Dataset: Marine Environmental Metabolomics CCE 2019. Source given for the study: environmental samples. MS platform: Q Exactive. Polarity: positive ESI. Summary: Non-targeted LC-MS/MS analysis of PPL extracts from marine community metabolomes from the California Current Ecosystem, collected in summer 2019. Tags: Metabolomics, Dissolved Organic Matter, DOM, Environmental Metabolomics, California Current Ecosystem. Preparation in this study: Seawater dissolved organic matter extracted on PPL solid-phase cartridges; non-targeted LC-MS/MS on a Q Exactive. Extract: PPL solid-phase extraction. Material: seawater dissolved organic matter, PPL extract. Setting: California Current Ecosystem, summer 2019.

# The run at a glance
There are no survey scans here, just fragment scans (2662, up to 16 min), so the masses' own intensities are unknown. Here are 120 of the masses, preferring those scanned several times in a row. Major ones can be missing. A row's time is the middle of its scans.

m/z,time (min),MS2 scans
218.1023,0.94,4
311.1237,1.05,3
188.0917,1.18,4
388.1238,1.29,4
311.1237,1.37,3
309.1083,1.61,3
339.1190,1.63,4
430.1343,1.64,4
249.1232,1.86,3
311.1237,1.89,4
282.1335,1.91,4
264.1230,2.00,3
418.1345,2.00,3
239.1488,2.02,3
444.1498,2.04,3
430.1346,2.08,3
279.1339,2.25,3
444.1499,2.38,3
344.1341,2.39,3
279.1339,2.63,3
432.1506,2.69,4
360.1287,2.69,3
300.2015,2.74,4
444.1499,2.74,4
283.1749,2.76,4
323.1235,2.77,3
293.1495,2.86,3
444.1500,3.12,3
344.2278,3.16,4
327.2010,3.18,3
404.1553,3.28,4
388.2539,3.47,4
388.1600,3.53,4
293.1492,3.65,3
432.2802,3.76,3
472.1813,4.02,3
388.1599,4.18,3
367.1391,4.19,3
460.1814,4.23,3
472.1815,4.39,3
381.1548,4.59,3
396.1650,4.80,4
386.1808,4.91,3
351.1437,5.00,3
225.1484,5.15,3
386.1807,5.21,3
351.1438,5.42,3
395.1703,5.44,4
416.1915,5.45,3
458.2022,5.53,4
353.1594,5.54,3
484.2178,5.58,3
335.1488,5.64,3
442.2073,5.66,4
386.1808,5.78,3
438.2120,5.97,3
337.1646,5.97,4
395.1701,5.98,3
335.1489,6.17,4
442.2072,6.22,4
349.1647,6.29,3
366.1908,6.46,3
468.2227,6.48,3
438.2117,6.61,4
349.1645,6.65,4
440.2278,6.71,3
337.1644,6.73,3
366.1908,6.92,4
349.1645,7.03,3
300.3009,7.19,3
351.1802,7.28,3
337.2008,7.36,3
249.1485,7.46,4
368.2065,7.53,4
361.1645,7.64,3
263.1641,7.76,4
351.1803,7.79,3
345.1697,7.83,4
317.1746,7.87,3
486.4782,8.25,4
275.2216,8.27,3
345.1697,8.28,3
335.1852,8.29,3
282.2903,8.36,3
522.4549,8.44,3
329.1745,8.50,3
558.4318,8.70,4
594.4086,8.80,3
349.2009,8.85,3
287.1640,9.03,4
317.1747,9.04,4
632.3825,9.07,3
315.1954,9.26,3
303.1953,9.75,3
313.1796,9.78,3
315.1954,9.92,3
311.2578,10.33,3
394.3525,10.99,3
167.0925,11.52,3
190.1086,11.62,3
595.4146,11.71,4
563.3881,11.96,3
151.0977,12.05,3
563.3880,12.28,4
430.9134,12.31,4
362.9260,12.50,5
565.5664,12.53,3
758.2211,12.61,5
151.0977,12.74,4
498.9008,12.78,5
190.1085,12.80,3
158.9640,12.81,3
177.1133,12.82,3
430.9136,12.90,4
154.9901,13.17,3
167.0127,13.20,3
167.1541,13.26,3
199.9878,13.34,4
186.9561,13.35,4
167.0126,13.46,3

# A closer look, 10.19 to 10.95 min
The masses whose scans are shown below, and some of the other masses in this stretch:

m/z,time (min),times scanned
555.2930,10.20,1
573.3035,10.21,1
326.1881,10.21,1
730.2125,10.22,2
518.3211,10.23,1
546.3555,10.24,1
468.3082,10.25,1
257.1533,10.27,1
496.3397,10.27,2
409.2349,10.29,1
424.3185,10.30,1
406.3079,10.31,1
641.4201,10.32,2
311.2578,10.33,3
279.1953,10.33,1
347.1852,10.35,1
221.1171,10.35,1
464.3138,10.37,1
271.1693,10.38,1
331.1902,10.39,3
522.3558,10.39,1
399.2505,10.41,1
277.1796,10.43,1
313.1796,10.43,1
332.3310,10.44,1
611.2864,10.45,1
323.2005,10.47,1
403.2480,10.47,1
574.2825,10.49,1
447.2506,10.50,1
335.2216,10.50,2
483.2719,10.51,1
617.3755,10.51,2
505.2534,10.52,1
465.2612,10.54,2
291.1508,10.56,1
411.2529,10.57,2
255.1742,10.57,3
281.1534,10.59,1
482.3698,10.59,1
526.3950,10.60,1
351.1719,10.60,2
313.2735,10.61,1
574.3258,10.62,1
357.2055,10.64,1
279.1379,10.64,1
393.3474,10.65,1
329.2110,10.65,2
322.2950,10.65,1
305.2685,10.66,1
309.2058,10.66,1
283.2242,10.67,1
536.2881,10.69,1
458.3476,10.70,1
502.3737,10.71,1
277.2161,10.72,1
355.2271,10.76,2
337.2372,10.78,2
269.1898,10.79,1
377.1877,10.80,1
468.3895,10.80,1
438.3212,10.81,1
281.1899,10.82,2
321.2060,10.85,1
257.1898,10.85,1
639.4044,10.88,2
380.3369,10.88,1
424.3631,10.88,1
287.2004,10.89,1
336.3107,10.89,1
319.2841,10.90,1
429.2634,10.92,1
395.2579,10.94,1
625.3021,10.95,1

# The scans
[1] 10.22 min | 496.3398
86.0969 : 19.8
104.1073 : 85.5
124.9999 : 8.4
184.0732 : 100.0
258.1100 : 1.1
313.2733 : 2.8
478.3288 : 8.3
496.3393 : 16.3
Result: lysophosphatidylcholine; LPC 16:0; C24H50NO7P; [M+H]+. The spectrum gives chain length, not branching or attachment site.
Peaks: m/z 496.3393 C24H51NO7P+ (precursor); m/z 184.0732 C5H15NO4P+; m/z 124.9999 C2H6O4P+; m/z 104.1073 C5H14NO+; m/z 86.0969 C5H12N+

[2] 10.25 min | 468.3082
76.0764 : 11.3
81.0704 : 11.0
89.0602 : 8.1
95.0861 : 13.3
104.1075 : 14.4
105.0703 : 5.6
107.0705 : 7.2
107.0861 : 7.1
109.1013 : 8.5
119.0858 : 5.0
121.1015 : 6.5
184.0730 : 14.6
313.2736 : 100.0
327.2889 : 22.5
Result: Best ion formula, uncertain: C22H47NO7P+.

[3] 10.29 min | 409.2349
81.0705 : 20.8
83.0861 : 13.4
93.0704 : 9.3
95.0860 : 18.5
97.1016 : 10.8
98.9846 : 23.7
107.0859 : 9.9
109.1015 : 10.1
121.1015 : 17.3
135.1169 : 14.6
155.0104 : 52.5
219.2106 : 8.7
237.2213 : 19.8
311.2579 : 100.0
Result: Composition C19H38O7P+; not identified further. Estimated probability 1.00. Class: Glycerophospholipids.
Peaks: m/z 237.2213 C16H29O+ (loss of C3H9O6P); m/z 219.2106 C16H27+; m/z 155.0104 C3H8O5P+; m/z 135.1169 C10H15+; m/z 109.1015 C8H13+; m/z 107.0859 C8H11+; m/z 98.9846 H4O4P+; m/z 97.1016 C7H13+; m/z 95.0860 C7H11+; m/z 93.0704 C7H9+; m/z 83.0861 C6H11+; m/z 81.0705 C6H9+

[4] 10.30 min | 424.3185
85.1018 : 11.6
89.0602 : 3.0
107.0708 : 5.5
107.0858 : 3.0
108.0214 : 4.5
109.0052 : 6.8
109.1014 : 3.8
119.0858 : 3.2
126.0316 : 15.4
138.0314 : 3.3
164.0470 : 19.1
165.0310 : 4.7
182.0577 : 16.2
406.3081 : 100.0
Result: C21H47NO5P+; most likely C21H46NO5P as [M+H]+. No structure assigned.

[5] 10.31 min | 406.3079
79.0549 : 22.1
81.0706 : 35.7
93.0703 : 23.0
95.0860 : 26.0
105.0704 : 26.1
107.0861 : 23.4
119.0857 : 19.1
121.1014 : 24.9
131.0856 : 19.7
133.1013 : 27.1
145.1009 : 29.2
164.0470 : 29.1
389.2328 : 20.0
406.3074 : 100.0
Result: Best ion formula, uncertain: C21H45NO4P+. Another ion of the same compound would help confirm this. Estimated probability 0.72.
Peaks: m/z 406.3074 C21H45NO4P+ (precursor); m/z 164.0470 C5H11NO3P+; m/z 131.0856 C10H11+; m/z 119.0857 C9H11+; m/z 107.0861 C8H11+; m/z 105.0704 C8H9+; m/z 95.0860 C7H11+; m/z 93.0703 C7H9+; m/z 81.0706 C6H9+; m/z 79.0549 C6H7+

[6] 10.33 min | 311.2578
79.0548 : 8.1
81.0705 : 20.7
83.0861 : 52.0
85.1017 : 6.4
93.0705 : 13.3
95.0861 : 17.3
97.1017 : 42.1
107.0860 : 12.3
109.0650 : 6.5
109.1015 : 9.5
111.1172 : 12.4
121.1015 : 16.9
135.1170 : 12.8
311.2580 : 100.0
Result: Composition C19H35O3+; not identified further. Estimated probability 1.00. Class: Glycerolipids.
Peaks: m/z 311.2580 C19H35O3+ (precursor); m/z 135.1170 C10H15+ (loss of C9H20O3); m/z 111.1172 C8H15+; m/z 109.1015 C8H13+; m/z 109.0650 C7H9O+; m/z 107.0860 C8H11+; m/z 97.1017 C7H13+; m/z 95.0861 C7H11+; m/z 93.0705 C7H9+; m/z 85.1017 C6H13+; m/z 83.0861 C6H11+; m/z 81.0705 C6H9+; m/z 79.0548 C6H7+

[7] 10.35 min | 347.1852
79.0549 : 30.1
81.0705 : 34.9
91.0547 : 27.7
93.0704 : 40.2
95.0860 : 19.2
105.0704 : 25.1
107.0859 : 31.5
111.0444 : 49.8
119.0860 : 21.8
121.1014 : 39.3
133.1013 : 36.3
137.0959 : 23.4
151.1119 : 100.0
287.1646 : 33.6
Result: Composition C20H27O5+; not identified further. Estimated probability 1.00.
Peaks: m/z 287.1646 C18H23O3+ (loss of C2H4O2); m/z 151.1119 C10H15O+ (loss of C10H12O4); m/z 137.0959 C9H13O+; m/z 119.0860 C9H11+; m/z 111.0444 C6H7O2+; m/z 107.0859 C8H11+; m/z 105.0704 C8H9+; m/z 95.0860 C7H11+; m/z 93.0704 C7H9+; m/z 91.0547 C7H7+; m/z 81.0705 C6H9+; m/z 79.0549 C6H7+

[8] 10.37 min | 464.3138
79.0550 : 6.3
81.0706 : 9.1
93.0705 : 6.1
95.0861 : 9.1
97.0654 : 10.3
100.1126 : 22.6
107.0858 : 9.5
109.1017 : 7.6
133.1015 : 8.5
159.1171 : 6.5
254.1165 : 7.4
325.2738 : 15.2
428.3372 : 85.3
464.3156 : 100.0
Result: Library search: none. No confident formula. Small ions: 159.1171 C12H15+, 109.1017 C8H13+, 107.0858 C8H11+, 100.1126 C6H14N+, 97.0654 C6H9O+, 95.0861 C7H11+, 93.0705 C7H9+, 81.0706 C6H9+.

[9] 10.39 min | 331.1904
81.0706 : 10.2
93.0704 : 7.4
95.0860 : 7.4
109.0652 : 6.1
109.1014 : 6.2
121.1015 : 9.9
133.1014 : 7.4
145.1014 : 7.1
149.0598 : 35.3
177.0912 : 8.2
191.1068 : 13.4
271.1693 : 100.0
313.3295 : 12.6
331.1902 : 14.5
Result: Composition C20H27O4+; not identified further. Estimated probability 1.00.
Peaks: m/z 331.1902 C20H27O4+ (precursor); m/z 271.1693 C18H23O2+ (loss of C2H4O2); m/z 191.1068 C12H15O2+ (loss of C8H12O2); m/z 177.0912 C11H13O2+ (loss of C9H14O2); m/z 149.0598 C9H9O2+ (loss of C11H18O2); m/z 109.1014 C8H13+; m/z 109.0652 C7H9O+; m/z 95.0860 C7H11+; m/z 93.0704 C7H9+; m/z 81.0706 C6H9+

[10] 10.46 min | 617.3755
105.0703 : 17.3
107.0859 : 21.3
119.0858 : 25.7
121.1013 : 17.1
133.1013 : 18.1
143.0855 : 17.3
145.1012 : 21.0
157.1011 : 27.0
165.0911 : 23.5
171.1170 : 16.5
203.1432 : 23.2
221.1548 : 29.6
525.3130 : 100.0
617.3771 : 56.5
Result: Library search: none. No confident formula. Small ions: 171.1170 C13H15+, 143.0855 C11H11+, 119.0858 C9H11+, 107.0859 C8H11+, 105.0703 C8H9+.

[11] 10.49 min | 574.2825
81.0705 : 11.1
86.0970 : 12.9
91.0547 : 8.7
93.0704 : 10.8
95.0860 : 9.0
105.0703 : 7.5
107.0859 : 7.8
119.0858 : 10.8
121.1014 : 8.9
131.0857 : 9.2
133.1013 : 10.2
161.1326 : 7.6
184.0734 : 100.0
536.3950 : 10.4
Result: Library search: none. No confident formula. Small ions: 161.1326 C12H17+, 131.0857 C10H11+, 119.0858 C9H11+, 107.0859 C8H11+, 105.0703 C8H9+, 95.0860 C7H11+, 93.0704 C7H9+, 91.0547 C7H7+, 86.0970 C5H12N+, 81.0705 C6H9+.

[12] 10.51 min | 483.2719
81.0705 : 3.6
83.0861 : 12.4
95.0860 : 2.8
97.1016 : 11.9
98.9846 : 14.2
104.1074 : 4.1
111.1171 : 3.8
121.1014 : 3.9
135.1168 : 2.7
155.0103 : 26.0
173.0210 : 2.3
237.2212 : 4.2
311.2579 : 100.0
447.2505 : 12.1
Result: Composition C22H44O9P+; not identified further.

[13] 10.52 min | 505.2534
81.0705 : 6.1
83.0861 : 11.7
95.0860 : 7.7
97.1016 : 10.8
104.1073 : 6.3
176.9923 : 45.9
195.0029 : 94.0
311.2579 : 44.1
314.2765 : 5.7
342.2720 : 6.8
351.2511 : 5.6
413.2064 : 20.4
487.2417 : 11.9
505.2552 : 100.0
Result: [M+Na]+ of LPG 16:1, C22H43O9P. Estimated probability 0.97.
Peaks: m/z 505.2552 C22H43NaO9P+ (precursor); m/z 351.2511 C19H36NaO4+ (loss of C3H7O5P); m/z 195.0029 C3H9NaO6P+; m/z 176.9923 C3H7NaO5P+; m/z 97.1016 C7H13+; m/z 95.0860 C7H11+; m/z 83.0861 C6H11+; m/z 81.0705 C6H9+

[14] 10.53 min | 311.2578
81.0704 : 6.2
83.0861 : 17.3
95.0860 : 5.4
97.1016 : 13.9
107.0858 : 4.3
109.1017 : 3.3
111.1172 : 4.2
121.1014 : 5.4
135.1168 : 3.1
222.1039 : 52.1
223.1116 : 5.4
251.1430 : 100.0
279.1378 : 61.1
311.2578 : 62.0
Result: Best ion formula, uncertain: C19H35O3+. Much of the strong signal is not assigned to this ion.

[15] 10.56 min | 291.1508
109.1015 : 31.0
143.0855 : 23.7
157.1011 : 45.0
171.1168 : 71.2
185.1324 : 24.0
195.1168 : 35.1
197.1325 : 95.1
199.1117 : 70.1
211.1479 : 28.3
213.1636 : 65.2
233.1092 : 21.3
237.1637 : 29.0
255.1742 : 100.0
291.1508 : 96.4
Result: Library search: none. No confident formula. Neutral losses: HCl to 255.1742. Small ions: 143.0855 C11H11+, 109.1015 C8H13+.

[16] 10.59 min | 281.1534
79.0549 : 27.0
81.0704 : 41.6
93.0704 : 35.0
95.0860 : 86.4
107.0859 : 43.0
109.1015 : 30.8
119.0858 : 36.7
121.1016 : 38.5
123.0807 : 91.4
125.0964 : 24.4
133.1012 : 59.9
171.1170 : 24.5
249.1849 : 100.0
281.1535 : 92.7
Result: Composition C19H21O2+; not identified further. Estimated probability 0.96.
Peaks: m/z 281.1535 C19H21O2+ (precursor); m/z 171.1170 C13H15+ (loss of C6H6O2); m/z 125.0964 C8H13O+ (loss of C11H8O); m/z 123.0807 C8H11O+ (loss of C11H10O); m/z 119.0858 C9H11+ (loss of C10H10O2); m/z 109.1015 C8H13+ (loss of C11H8O2); m/z 107.0859 C8H11+ (loss of C11H10O2); m/z 95.0860 C7H11+ (loss of C12H10O2); m/z 93.0704 C7H9+ (loss of C12H12O2); m/z 81.0704 C6H9+; m/z 79.0549 C6H7+

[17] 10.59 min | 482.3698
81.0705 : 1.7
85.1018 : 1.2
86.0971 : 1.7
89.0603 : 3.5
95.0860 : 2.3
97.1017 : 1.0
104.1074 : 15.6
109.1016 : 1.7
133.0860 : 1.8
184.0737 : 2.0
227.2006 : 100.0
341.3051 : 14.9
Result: Tentatively CCCCCCCCCCCC(=O)OCCOCCOCCOCCOCCOCCO or a related isomer (C24H48O8, [M+NH4]+). Estimated probability 0.69. Class: Fatty Acyls.
Peaks: m/z 227.2006 C14H27O2+

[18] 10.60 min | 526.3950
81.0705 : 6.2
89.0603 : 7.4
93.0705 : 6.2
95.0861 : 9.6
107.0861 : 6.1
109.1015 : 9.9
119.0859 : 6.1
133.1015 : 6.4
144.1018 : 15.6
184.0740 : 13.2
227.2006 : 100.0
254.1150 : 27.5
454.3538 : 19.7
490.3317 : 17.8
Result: C26H56NO9+; most likely C26H52O9 as [M+NH4]+. No structure assigned. This scan alone may not settle the call. Estimated probability 0.92.
Peaks: m/z 454.3538 C26H48NO5+; m/z 254.1150 C13H18O5+•; m/z 227.2006 C14H27O2+; m/z 119.0859 C9H11+; m/z 109.1015 C8H13+; m/z 107.0861 C8H11+; m/z 95.0861 C7H11+; m/z 93.0705 C7H9+; m/z 89.0603 C4H9O2+; m/z 81.0705 C6H9+

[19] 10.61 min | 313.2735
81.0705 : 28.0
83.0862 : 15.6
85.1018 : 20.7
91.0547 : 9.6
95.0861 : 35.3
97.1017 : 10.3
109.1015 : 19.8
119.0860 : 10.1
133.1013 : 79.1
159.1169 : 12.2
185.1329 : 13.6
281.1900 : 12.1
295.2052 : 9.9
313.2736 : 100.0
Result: Probably MG 16:0, C19H38O4, as [M+H-H2O]+. Estimated probability 0.73.
Peaks: m/z 313.2736 C19H37O3+ (precursor); m/z 159.1169 C12H15+; m/z 119.0860 C9H11+; m/z 109.1015 C8H13+; m/z 97.1017 C7H13+; m/z 95.0861 C7H11+; m/z 91.0547 C7H7+; m/z 85.1018 C6H13+; m/z 83.0862 C6H11+; m/z 81.0705 C6H9+

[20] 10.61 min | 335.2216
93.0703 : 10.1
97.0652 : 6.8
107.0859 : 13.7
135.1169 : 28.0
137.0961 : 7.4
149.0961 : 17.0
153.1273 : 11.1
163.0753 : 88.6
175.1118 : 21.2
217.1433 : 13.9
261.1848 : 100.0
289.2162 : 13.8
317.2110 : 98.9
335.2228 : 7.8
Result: C20H31O4+; most likely C20H30O4 as [M+H]+. No structure assigned. Estimated probability 0.97.
Peaks: m/z 335.2228 C20H31O4+ (precursor); m/z 289.2162 C19H29O2+ (loss of CH2O2); m/z 261.1848 C17H25O2+ (loss of C3H6O2); m/z 217.1433 C11H21O4+ (loss of C9H10); m/z 175.1118 C12H15O+ (loss of C8H16O3); m/z 163.0753 C10H11O2+ (loss of C10H20O2); m/z 153.1273 C10H17O+ (loss of C10H14O3); m/z 149.0961 C10H13O+ (loss of C10H18O3); m/z 137.0961 C9H13O+ (loss of C11H18O3); m/z 135.1169 C10H15+; m/z 107.0859 C8H11+; m/z 97.0652 C6H9O+; m/z 93.0703 C7H9+

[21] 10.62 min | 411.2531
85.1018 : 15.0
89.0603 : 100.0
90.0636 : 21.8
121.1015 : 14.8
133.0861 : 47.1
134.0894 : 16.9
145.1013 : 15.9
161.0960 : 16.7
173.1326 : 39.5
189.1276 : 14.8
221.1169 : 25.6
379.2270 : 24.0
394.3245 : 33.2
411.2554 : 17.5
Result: Composition C26H35O4+; not identified further. Estimated probability 0.94.
Peaks: m/z 411.2554 C26H35O4+ (precursor); m/z 379.2270 C25H31O3+ (loss of CH4O); m/z 189.1276 C13H17O+; m/z 173.1326 C13H17+; m/z 161.0960 C11H13O+; m/z 85.1018 C6H13+

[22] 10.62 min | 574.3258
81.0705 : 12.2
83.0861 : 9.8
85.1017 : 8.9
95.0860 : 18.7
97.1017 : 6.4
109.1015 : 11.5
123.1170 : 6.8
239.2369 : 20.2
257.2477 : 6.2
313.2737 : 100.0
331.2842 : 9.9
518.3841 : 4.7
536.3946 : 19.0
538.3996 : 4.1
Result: Composition C25H52NO11S+; not identified further.

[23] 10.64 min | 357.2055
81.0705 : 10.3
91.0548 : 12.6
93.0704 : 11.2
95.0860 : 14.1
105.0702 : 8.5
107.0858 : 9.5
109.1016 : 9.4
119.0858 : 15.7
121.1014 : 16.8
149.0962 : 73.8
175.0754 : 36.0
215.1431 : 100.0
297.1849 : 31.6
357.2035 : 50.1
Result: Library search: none. Ranked ion formulas (unconfirmed): C22H29O4+ 0.86. Under C22H29O4+: assigned product ions: 297.1849 C20H25O2+, 215.1431 C15H19O+, 175.0754 C11H11O2+, 149.0962 C10H13O+, 119.0858 C9H11+, 109.1016 C8H13+, 107.0858 C8H11+, 105.0702 C8H9+, 95.0860 C7H11+, 93.0704 C7H9+, 91.0548 C7H7+, 81.0705 C6H9+. Neutral losses: C2H4O2 to 297.1849.

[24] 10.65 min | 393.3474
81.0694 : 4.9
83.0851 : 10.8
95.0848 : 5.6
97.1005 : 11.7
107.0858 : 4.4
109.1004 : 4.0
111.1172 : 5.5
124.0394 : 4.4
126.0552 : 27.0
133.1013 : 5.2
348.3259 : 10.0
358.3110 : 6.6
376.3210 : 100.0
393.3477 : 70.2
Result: Composition C24H45N2O2+; not identified further.

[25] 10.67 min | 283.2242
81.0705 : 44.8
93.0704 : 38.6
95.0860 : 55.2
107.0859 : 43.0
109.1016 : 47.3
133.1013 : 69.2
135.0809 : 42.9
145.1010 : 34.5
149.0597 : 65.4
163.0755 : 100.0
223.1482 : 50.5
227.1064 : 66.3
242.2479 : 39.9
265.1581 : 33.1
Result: Best ion formula, uncertain: C17H31O3+.

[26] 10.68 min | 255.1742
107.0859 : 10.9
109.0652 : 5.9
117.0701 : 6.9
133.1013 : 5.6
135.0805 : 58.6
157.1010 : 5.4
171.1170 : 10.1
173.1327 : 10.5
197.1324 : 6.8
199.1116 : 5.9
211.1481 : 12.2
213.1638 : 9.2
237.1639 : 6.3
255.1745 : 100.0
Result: Composition C18H23O+; not identified further. Estimated probability 0.99.
Peaks: m/z 255.1745 C18H23O+ (precursor); m/z 237.1639 C18H21+ (loss of H2O); m/z 213.1638 C16H21+ (loss of C2H2O); m/z 211.1481 C16H19+ (loss of C2H4O); m/z 199.1116 C14H15O+ (loss of C4H8); m/z 197.1324 C15H17+ (loss of C3H6O); m/z 173.1327 C13H17+ (loss of C5H6O); m/z 171.1170 C13H15+ (loss of C5H8O); m/z 157.1010 C12H13+ (loss of C6H10O); m/z 135.0805 C9H11O+ (loss of C9H12); m/z 117.0701 C9H9+ (loss of C9H14O); m/z 109.0652 C7H9O+ (loss of C11H14); m/z 107.0859 C8H11+ (loss of C10H12O)

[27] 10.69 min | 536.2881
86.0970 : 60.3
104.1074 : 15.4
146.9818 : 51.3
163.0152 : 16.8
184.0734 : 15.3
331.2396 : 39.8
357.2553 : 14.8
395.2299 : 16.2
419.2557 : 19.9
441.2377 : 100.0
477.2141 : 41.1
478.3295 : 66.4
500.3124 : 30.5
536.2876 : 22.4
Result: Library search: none. No confident formula. Neutral losses: HCl to 500.3124. Small ions: 104.1074 C5H14NO+, 86.0970 C5H12N+. Commonly read as 104.1074 (choline), though other structures fit.

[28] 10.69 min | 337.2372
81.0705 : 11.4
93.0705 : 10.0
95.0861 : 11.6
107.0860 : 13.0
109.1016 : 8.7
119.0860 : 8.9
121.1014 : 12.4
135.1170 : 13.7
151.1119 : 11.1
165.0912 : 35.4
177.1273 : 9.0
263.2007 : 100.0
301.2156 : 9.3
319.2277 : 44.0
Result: C20H33O4+; most likely C20H32O4 as [M+H]+. No structure assigned. Estimated probability 0.74.
Peaks: m/z 319.2277 C20H31O3+ (loss of H2O); m/z 263.2007 C17H27O2+ (loss of C3H6O2); m/z 177.1273 C12H17O+ (loss of C8H16O3); m/z 165.0912 C10H13O2+ (loss of C10H20O2); m/z 151.1119 C10H15O+ (loss of C10H18O3); m/z 135.1170 C10H15+; m/z 119.0860 C9H11+; m/z 109.1016 C8H13+; m/z 107.0860 C8H11+; m/z 95.0861 C7H11+; m/z 93.0705 C7H9+; m/z 81.0705 C6H9+

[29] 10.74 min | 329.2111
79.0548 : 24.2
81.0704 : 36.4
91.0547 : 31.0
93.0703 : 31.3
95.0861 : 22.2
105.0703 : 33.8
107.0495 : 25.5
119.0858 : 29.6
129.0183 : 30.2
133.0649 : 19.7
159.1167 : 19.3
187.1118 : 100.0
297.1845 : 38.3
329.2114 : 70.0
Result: Composition C21H29O3+; not identified further. Estimated probability 1.00.
Peaks: m/z 329.2114 C21H29O3+ (precursor); m/z 187.1118 C13H15O+ (loss of C8H14O2); m/z 159.1167 C12H15+ (loss of C9H14O3); m/z 133.0649 C9H9O+ (loss of C12H20O2); m/z 119.0858 C9H11+; m/z 107.0495 C7H7O+; m/z 105.0703 C8H9+; m/z 95.0861 C7H11+; m/z 93.0703 C7H9+; m/z 91.0547 C7H7+; m/z 81.0704 C6H9+; m/z 79.0548 C6H7+

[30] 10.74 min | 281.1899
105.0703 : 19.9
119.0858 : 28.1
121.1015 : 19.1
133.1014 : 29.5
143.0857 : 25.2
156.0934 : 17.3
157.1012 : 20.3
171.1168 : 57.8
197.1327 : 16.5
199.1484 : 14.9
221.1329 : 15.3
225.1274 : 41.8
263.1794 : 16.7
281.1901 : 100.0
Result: Composition C20H25O+; not identified further. Estimated probability 1.00.
Peaks: m/z 281.1901 C20H25O+ (precursor); m/z 263.1794 C20H23+ (loss of H2O); m/z 225.1274 C16H17O+ (loss of C4H8); m/z 221.1329 C17H17+ (loss of C3H8O); m/z 199.1484 C15H19+ (loss of C5H6O); m/z 197.1327 C15H17+ (loss of C5H8O); m/z 171.1168 C13H15+ (loss of C7H10O); m/z 157.1012 C12H13+ (loss of C8H12O); m/z 156.0934 C12H12+•; m/z 143.0857 C11H11+ (loss of C9H14O); m/z 119.0858 C9H11+ (loss of C11H14O); m/z 105.0703 C8H9+ (loss of C12H16O)

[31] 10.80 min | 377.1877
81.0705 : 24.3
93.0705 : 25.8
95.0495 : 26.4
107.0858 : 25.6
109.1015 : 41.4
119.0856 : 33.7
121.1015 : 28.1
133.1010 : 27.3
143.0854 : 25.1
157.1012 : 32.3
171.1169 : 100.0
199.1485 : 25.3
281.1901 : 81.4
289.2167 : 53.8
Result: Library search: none. No confident formula. Small ions: 171.1169 C13H15+, 119.0856 C9H11+, 109.1015 C8H13+, 107.0858 C8H11+, 95.0495 C6H7O+, 93.0705 C7H9+, 81.0705 C6H9+.

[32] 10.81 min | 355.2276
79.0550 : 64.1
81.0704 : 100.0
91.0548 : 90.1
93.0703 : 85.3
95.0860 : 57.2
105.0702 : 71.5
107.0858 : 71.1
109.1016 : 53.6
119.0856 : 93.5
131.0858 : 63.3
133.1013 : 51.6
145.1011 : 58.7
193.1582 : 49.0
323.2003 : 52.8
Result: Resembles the [M+H]+ spectrum of Norethindrone (C#CC1(O)CCC2C3CCC4=CC(=O)CCC4C3CCC21C, m/z 299.2006); the precursor differs by +C3H4O. 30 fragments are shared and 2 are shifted. Ion C23H31O3+, neutral C23H30O3. The formula is firmer than the structure.
Peaks: m/z 131.0858 C10H11+; m/z 119.0856 C9H11+; m/z 109.1016 C8H13+; m/z 107.0858 C8H11+; m/z 105.0702 C8H9+; m/z 95.0860 C7H11+; m/z 93.0703 C7H9+; m/z 91.0548 C7H7+; m/z 81.0704 C6H9+; m/z 79.0550 C6H7+

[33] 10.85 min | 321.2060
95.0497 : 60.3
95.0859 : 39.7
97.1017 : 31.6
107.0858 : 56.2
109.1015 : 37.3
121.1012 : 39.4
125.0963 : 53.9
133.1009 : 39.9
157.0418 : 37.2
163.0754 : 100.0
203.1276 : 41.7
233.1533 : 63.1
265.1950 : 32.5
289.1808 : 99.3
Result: C19H29O4+; most likely C19H28O4 as [M+H]+. No structure assigned. Estimated probability 0.84.
Peaks: m/z 289.1808 C18H25O3+ (loss of CH4O); m/z 203.1276 C10H19O4+ (loss of C9H10); m/z 163.0754 C10H11O2+ (loss of C9H18O2); m/z 125.0963 C8H13O+ (loss of C11H16O3); m/z 109.1015 C8H13+; m/z 107.0858 C8H11+; m/z 97.1017 C7H13+; m/z 95.0859 C7H11+; m/z 95.0497 C6H7O+

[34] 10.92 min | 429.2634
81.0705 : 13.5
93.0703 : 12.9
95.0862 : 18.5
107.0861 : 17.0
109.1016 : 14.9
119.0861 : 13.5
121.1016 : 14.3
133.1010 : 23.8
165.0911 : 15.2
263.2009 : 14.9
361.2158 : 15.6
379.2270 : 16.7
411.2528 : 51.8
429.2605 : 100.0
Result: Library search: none. No confident formula. Small ions: 119.0861 C9H11+, 109.1016 C8H13+, 107.0861 C8H11+, 95.0862 C7H11+, 93.0703 C7H9+, 81.0705 C6H9+.

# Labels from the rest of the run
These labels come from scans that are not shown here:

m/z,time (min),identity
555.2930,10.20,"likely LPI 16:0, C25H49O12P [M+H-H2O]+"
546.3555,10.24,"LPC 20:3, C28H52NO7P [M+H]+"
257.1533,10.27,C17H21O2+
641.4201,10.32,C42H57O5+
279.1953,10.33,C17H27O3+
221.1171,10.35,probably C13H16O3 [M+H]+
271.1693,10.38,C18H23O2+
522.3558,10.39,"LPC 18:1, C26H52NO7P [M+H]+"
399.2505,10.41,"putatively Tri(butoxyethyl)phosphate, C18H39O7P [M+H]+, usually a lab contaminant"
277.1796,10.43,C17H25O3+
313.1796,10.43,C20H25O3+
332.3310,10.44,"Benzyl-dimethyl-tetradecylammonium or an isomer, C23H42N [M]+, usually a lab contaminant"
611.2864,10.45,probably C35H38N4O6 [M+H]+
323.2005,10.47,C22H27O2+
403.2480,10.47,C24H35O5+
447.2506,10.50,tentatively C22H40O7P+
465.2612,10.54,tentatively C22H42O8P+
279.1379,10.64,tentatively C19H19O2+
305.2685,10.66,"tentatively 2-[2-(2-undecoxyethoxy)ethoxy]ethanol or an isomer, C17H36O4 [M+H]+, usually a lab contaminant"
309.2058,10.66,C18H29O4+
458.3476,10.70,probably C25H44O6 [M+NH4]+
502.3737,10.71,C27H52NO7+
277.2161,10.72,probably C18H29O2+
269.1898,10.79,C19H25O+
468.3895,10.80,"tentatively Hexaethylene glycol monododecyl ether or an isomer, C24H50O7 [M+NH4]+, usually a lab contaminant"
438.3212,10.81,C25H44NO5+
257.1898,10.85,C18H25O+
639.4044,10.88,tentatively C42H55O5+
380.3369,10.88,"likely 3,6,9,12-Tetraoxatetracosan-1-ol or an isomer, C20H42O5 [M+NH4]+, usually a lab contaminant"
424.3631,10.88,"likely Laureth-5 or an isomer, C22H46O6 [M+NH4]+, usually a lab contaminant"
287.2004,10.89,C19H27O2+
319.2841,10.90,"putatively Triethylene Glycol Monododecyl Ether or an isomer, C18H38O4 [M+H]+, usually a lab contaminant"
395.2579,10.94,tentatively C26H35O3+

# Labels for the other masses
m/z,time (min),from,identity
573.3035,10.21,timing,probably [M+H]+ of the molecule that gives 555.2930 (likely LPI 16:0)
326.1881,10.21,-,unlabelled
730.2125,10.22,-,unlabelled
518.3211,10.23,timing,probably [M+Na]+ of the molecule that gives 496.3397 (LPC 16:0)
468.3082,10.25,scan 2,tentatively C22H47NO7P+
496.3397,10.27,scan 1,"LPC 16:0, C24H50NO7P [M+H]+"
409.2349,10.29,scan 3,C19H38O7P+
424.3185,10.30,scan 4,probably C21H46NO5P [M+H]+
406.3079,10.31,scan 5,tentatively C21H45NO4P+
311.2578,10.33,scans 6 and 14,C19H35O3+
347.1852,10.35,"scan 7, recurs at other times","C20H27O5+ (perhaps background, or a peak's tail)"
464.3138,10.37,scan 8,unlabelled
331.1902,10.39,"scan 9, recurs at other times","C20H27O4+ (perhaps background, or a peak's tail)"
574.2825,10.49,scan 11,unlabelled
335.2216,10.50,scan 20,probably C20H30O4 [M+H]+
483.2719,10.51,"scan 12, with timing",probably [M+H]+ of the molecule that gives 505.2534 (LPG 16:1)
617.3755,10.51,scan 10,unlabelled
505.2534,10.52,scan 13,"LPG 16:1, C22H43O9P [M+Na]+"
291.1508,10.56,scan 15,unlabelled
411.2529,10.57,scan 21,C26H35O4+
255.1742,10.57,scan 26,C18H23O+
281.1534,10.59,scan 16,C19H21O2+
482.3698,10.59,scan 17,"tentatively CCCCCCCCCCCC(=O)OCCOCCOCCOCCOCCOCCO or an isomer, C24H48O8 [M+NH4]+, usually a lab contaminant"
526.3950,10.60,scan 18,probably C26H52O9 [M+NH4]+
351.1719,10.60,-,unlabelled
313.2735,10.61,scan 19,"likely MG 16:0, C19H38O4 [M+H-H2O]+"
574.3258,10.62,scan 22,probably C25H52NO11S+
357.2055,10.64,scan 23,unlabelled
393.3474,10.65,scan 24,probably C24H45N2O2+
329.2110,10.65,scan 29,C21H29O3+
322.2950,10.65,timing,"probably [M+NH4]+ of the molecule that gives 305.2685 (tentatively 2-[2-(2-undecoxyethoxy)ethoxy]ethanol or an isomer), usually a lab contaminant"
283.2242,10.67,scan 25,tentatively C17H31O3+
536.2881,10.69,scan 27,unlabelled
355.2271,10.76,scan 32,probably C23H30O3 [M+H]+
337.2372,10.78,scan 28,probably C20H32O4 [M+H]+
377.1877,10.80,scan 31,unlabelled
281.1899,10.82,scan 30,C20H25O+
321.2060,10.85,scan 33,probably C19H28O4 [M+H]+
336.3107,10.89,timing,"probably [M+NH4]+ of the molecule that gives 319.2841 (putatively Triethylene Glycol Monododecyl Ether or an isomer), usually a lab contaminant"
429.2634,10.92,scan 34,unlabelled
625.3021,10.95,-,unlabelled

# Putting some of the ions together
- At 10.20 min, 2 masses probably come from one molecule, likely LPI 16:0 (C25H49O12P): 555.2930 [M+H-H2O]+ and 573.3035 [M+H]+.
- At 10.27 min, 2 masses probably come from one molecule, LPC 16:0 (C24H50NO7P): 496.3397 [M+H]+ and 518.3211 [M+Na]+.
- At 10.52 min, 2 masses probably come from one molecule, LPG 16:1 (C22H43O9P): 505.2534 [M+Na]+ and 483.2719 [M+H]+.
- At 10.66 min, 2 masses probably come from one molecule, tentatively 2-[2-(2-undecoxyethoxy)ethoxy]ethanol or an isomer (C17H36O4), usually a lab contaminant: 305.2685 [M+H]+ and 322.2950 [M+NH4]+.
- At 10.90 min, 2 masses probably come from one molecule, putatively Triethylene Glycol Monododecyl Ether or an isomer (C18H38O4), usually a lab contaminant: 319.2841 [M+H]+ and 336.3107 [M+NH4]+.